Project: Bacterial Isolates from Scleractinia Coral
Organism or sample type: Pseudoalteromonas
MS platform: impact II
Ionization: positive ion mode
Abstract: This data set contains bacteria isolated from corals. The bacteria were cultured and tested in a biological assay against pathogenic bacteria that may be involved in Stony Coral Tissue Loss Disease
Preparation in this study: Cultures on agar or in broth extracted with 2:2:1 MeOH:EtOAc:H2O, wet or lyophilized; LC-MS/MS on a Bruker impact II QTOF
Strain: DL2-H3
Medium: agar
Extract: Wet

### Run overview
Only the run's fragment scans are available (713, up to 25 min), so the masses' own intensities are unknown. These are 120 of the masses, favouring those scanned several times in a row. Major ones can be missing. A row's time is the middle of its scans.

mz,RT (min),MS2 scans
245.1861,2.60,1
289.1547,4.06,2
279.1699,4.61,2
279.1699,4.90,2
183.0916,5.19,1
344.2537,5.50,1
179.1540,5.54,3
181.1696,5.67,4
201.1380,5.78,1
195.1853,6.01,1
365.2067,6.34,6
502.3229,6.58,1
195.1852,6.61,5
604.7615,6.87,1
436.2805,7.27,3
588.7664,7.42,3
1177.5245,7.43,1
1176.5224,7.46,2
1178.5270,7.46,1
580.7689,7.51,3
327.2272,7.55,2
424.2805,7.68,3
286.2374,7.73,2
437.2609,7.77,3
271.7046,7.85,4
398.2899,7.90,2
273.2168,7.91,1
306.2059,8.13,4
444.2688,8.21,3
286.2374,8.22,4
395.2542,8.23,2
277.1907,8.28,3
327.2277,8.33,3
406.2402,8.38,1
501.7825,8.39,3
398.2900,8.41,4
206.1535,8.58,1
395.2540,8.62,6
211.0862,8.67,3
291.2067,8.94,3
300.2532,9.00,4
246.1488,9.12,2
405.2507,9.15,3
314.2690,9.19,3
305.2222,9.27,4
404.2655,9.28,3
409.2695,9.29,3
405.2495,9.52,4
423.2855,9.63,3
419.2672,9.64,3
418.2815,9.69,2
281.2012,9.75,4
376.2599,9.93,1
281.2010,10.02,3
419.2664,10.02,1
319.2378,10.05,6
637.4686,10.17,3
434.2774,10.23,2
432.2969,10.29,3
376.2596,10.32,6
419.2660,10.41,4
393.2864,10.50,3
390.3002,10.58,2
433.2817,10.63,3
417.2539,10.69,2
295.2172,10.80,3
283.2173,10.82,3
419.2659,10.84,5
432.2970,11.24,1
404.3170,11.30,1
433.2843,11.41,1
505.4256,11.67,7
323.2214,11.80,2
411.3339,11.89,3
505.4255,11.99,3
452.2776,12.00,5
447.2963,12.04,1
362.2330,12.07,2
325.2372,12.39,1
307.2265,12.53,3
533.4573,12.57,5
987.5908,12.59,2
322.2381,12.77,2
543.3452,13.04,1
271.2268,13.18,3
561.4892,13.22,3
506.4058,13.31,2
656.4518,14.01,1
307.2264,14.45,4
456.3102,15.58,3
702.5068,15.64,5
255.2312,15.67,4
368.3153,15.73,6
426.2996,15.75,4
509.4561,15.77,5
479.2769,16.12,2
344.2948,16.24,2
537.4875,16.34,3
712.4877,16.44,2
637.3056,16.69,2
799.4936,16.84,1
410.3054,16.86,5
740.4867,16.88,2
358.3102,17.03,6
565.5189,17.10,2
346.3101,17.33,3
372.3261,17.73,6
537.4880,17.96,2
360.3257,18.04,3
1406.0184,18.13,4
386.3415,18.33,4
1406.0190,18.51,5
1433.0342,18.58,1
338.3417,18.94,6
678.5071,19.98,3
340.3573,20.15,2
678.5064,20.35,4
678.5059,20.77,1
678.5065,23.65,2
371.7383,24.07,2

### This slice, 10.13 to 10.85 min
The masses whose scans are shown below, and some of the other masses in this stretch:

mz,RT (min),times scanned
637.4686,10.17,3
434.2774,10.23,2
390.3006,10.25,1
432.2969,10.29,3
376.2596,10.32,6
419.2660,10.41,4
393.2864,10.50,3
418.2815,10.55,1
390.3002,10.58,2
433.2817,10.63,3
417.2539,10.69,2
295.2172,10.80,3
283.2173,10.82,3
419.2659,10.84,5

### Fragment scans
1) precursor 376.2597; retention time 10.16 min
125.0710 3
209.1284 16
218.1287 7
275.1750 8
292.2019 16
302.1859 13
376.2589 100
[M+H]+ of C21H33N3O3; best candidate, uncertain: CC(C)(C)C(=O)Nc1cc(NC(=O)C(C)(C)C)cc(NC(=O)C(C)(C)C)c1. Estimated probability 0.68. Likely class: Benzene and substituted derivatives.
Ranked candidates for C21H33N3O3 [M+H]+:
- CC(C)(C)C(=O)Nc1cc(NC(=O)C(C)(C)C)cc(NC(=O)C(C)(C)C)c1 0.68
- other 0.32

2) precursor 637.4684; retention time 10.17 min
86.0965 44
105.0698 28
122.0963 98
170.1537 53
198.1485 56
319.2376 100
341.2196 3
Composition C38H61N4O4+; not identified further. Estimated probability 0.99.

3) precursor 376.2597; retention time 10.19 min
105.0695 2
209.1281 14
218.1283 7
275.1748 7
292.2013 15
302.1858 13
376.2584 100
[M+H]+ of C21H33N3O3; best candidate, uncertain: CC(C)(C)C(=O)Nc1cc(NC(=O)C(C)(C)C)cc(NC(=O)C(C)(C)C)c1. Estimated probability 0.67.
Ranked candidates for C21H33N3O3 [M+H]+:
- CC(C)(C)C(=O)Nc1cc(NC(=O)C(C)(C)C)cc(NC(=O)C(C)(C)C)c1 0.67
- other 0.33

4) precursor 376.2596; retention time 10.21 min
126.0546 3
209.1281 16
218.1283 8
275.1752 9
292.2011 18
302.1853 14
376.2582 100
[M+H]+ of C21H33N3O3; best candidate, uncertain: CC(C)(C)C(=O)Nc1cc(NC(=O)C(C)(C)C)cc(NC(=O)C(C)(C)C)c1. Estimated probability 0.68. Likely class: Benzene and substituted derivatives.
Ranked candidates for C21H33N3O3 [M+H]+:
- CC(C)(C)C(=O)Nc1cc(NC(=O)C(C)(C)C)cc(NC(=O)C(C)(C)C)c1 0.68
- other 0.32

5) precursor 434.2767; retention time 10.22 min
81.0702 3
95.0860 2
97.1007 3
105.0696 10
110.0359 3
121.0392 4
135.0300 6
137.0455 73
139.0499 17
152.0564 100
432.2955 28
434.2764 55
Ion C22H36N5O4+, likely [M+H]+ of C22H35N5O4; structure open. Estimated probability 0.73.
Ranked candidates for C22H35N5O4 [M+H]+:
- O=C(O)CCCCCCCCCCCCCCCC(=O)Nc1nc2[nH]cnc2c(=O)[nH]1 (in silico) 0.17
- other 0.83

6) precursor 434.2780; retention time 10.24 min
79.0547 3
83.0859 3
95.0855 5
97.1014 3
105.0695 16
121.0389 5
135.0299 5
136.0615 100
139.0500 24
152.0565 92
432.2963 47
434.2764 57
Ion C22H36N5O4+, likely [M+H]+ of C22H35N5O4; structure open. Estimated probability 0.74.
Ranked candidates for C22H35N5O4 [M+H]+:
- O=C(O)CCCCCCCCCCCCCCCC(=O)Nc1nc2[nH]cnc2c(=O)[nH]1 (in silico) 0.17
- other 0.83

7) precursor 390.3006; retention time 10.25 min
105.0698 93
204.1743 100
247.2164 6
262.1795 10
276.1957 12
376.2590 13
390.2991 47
Ion C24H40NO3+, likely [M+H]+ of C24H39NO3; structure open. Estimated probability 0.71.

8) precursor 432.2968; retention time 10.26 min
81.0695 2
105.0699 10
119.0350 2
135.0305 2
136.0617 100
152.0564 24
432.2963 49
Ion C23H38N5O3+, likely [M+H]+ of C23H37N5O3; structure open. Estimated probability 0.90. Likely class: Imidazopyrimidines.
Ranked candidates for C23H37N5O3 [M+H]+:
- O=C(O)CCCCCCCCCCCCCCCCC(=O)Nc1ncnc2nc[nH]c12 (in silico) 0.13
- 9-(6-aminopurin-9-yl)-8-oxooctadecanoic acid, CCCCCCCCCC(C(=O)CCCCCCC(=O)O)n1cnc2c(N)ncnc21 0.05
- 10-(6-aminopurin-9-yl)-8-oxooctadecanoic acid, CCCCCCCCC(CC(=O)CCCCCCC(=O)O)n1cnc2c(N)ncnc21 0.03
- other 0.79

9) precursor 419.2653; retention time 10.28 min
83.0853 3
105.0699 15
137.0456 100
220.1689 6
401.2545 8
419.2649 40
Tentative composition C22H35N4O4+. This scan alone may not settle the call. Estimated probability 0.78.
Ranked candidates for C22H34N4O4 [M+H]+:
- CC(C)(C)OC(=O)CC(CCCC1CCCCC1)C1N=C(c2ncccn2)N(O)O1 0.24
- CC(C)(C)OC(=O)CC(CCCC1CCCCC1)C1N=C(c2cncnc2)N(O)O1 0.09
- other 0.67

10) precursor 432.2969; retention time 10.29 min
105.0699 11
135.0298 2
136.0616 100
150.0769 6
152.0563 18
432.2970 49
Ion C23H38N5O3+, likely [M+H]+ of C23H37N5O3; structure open. Estimated probability 0.90.
Ranked candidates for C23H37N5O3 [M+H]+:
- O=C(O)CCCCCCCCCCCCCCCCC(=O)Nc1ncnc2nc[nH]c12 (in silico) 0.13
- 9-(6-aminopurin-9-yl)-8-oxooctadecanoic acid, CCCCCCCCCC(C(=O)CCCCCCC(=O)O)n1cnc2c(N)ncnc21 0.05
- 10-(6-aminopurin-9-yl)-8-oxooctadecanoic acid, CCCCCCCCC(CC(=O)CCCCCCC(=O)O)n1cnc2c(N)ncnc21 0.03
- other 0.79

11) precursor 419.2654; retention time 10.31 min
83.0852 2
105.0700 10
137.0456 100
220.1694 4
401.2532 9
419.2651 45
Ion C22H35N4O4+, likely [M+H]+ of C22H34N4O4; structure open. This scan alone may not settle the call. Estimated probability 0.70.
Ranked candidates for C22H34N4O4 [M+H]+:
- CC(C)(C)OC(=O)CC(CCCC1CCCCC1)C1N=C(c2ncccn2)N(O)O1 0.24
- CC(C)(C)OC(=O)CC(CCCC1CCCCC1)C1N=C(c2cncnc2)N(O)O1 0.09
- other 0.67

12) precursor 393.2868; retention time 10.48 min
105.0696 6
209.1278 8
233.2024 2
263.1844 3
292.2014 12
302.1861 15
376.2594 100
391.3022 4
Precursor loses NH3 to 376.2594. [M+NH4]+ of C21H33N3O3; best candidate, uncertain: CC(C)(C)C(=O)Nc1cc(NC(=O)C(C)(C)C)cc(NC(=O)C(C)(C)C)c1. Estimated probability 0.63. Likely class: Benzene and substituted derivatives.
Ranked candidates for C21H33N3O3 [M+NH4]+:
- CC(C)(C)C(=O)Nc1cc(NC(=O)C(C)(C)C)cc(NC(=O)C(C)(C)C)c1 0.63
- N-[3,5-bis(2-methylbutanoylamino)phenyl]-2-methylbutanamide, CCC(C)C(=O)Nc1cc(NC(=O)C(C)CC)cc(NC(=O)C(C)CC)c1 0.05
- other 0.32

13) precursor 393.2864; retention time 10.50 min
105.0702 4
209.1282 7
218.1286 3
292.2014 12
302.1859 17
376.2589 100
Precursor loses NH3 to 376.2589. [M+NH4]+ of C21H33N3O3; best candidate, uncertain: CC(C)(C)C(=O)Nc1cc(NC(=O)C(C)(C)C)cc(NC(=O)C(C)(C)C)c1. Estimated probability 0.64.
Ranked candidates for C21H33N3O3 [M+NH4]+:
- CC(C)(C)C(=O)Nc1cc(NC(=O)C(C)(C)C)cc(NC(=O)C(C)(C)C)c1 0.64
- N-[3,5-bis(2-methylbutanoylamino)phenyl]-2-methylbutanamide, CCC(C)C(=O)Nc1cc(NC(=O)C(C)CC)cc(NC(=O)C(C)CC)c1 0.05
- other 0.31

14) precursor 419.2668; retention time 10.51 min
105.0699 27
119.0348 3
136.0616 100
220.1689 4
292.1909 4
Small ions: 136.0616 C5H6N5+, 105.0699 C8H9+. Commonly read as 136.0616 (protonated adenine), though other structures fit.

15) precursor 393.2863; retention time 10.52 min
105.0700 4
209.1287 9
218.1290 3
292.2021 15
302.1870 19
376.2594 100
Precursor loses NH3 to 376.2594. [M+NH4]+ of C21H33N3O3; best candidate, uncertain: CC(C)(C)C(=O)Nc1cc(NC(=O)C(C)(C)C)cc(NC(=O)C(C)(C)C)c1. Estimated probability 0.64. Likely class: Benzene and substituted derivatives.
Ranked candidates for C21H33N3O3 [M+NH4]+:
- CC(C)(C)C(=O)Nc1cc(NC(=O)C(C)(C)C)cc(NC(=O)C(C)(C)C)c1 0.64
- N-[3,5-bis(2-methylbutanoylamino)phenyl]-2-methylbutanamide, CCC(C)C(=O)Nc1cc(NC(=O)C(C)CC)cc(NC(=O)C(C)CC)c1 0.05
- other 0.31

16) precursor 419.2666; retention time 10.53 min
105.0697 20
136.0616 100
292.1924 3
Tentative composition C22H35N4O4+. This scan alone may not settle the call.

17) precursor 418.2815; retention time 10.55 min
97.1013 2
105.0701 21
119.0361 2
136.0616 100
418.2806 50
Small ions: 136.0616 C5H6N5+, 105.0701 C8H9+. Commonly read as 136.0616 (protonated adenine), though other structures fit. Candidate ion formulas, none certain: C22H36N5O3+ 0.35.

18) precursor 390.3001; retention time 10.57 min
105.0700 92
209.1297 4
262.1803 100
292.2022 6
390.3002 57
Ion C24H40NO3+, likely [M+H]+ of C24H39NO3; structure open. Estimated probability 0.85.

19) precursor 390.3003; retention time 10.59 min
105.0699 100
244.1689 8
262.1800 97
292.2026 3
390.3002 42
Ion C24H40NO3+, likely [M+H]+ of C24H39NO3; structure open. Estimated probability 0.85.

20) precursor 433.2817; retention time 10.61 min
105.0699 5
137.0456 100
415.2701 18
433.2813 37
Precursor loses H2O to 415.2701. Tentative composition C23H37N4O4+. Estimated probability 0.61.

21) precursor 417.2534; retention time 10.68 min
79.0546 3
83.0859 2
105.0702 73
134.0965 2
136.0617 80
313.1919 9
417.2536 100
Small ions: 136.0617 C5H6N5+, 105.0702 C8H9+. Commonly read as 136.0617 (protonated adenine), though other structures fit.

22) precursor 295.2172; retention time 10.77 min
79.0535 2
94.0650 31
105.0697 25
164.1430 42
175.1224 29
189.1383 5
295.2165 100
Composition C20H27N2+; not identified further. Estimated probability 0.96.

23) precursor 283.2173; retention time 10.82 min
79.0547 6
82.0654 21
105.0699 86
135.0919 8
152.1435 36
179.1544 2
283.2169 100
Small ions: 152.1435 C10H18N+, 135.0919 C8H11N2+, 105.0699 C8H9+, 82.0654 C5H8N+, 79.0547 C6H7+. Candidate ion formulas, none certain: C19H27N2+ 0.78. The first would be C19H26N2 as [M+H]+.

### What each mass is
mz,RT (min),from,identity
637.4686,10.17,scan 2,C38H61N4O4+
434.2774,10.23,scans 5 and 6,probably C22H35N5O4 [M+H]+
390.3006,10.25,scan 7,probably C24H39NO3 [M+H]+
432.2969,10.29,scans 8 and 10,probably C23H37N5O3 [M+H]+
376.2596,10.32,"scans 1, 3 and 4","tentatively CC(C)(C)C(=O)Nc1cc(NC(=O)C(C)(C)C)cc(NC(=O)C(C)(C)C)c1, C21H33N3O3 [M+H]+, usually a lab contaminant"
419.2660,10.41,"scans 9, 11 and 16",probably C22H34N4O4 [M+H]+
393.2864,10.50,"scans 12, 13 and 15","tentatively CC(C)(C)C(=O)Nc1cc(NC(=O)C(C)(C)C)cc(NC(=O)C(C)(C)C)c1, C21H33N3O3 [M+NH4]+, usually a lab contaminant"
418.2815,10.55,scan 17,unknown
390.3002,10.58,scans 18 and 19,probably C24H39NO3 [M+H]+
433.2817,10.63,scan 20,tentatively C23H37N4O4+
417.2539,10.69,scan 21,unknown
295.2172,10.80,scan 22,C20H27N2+
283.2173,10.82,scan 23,unknown
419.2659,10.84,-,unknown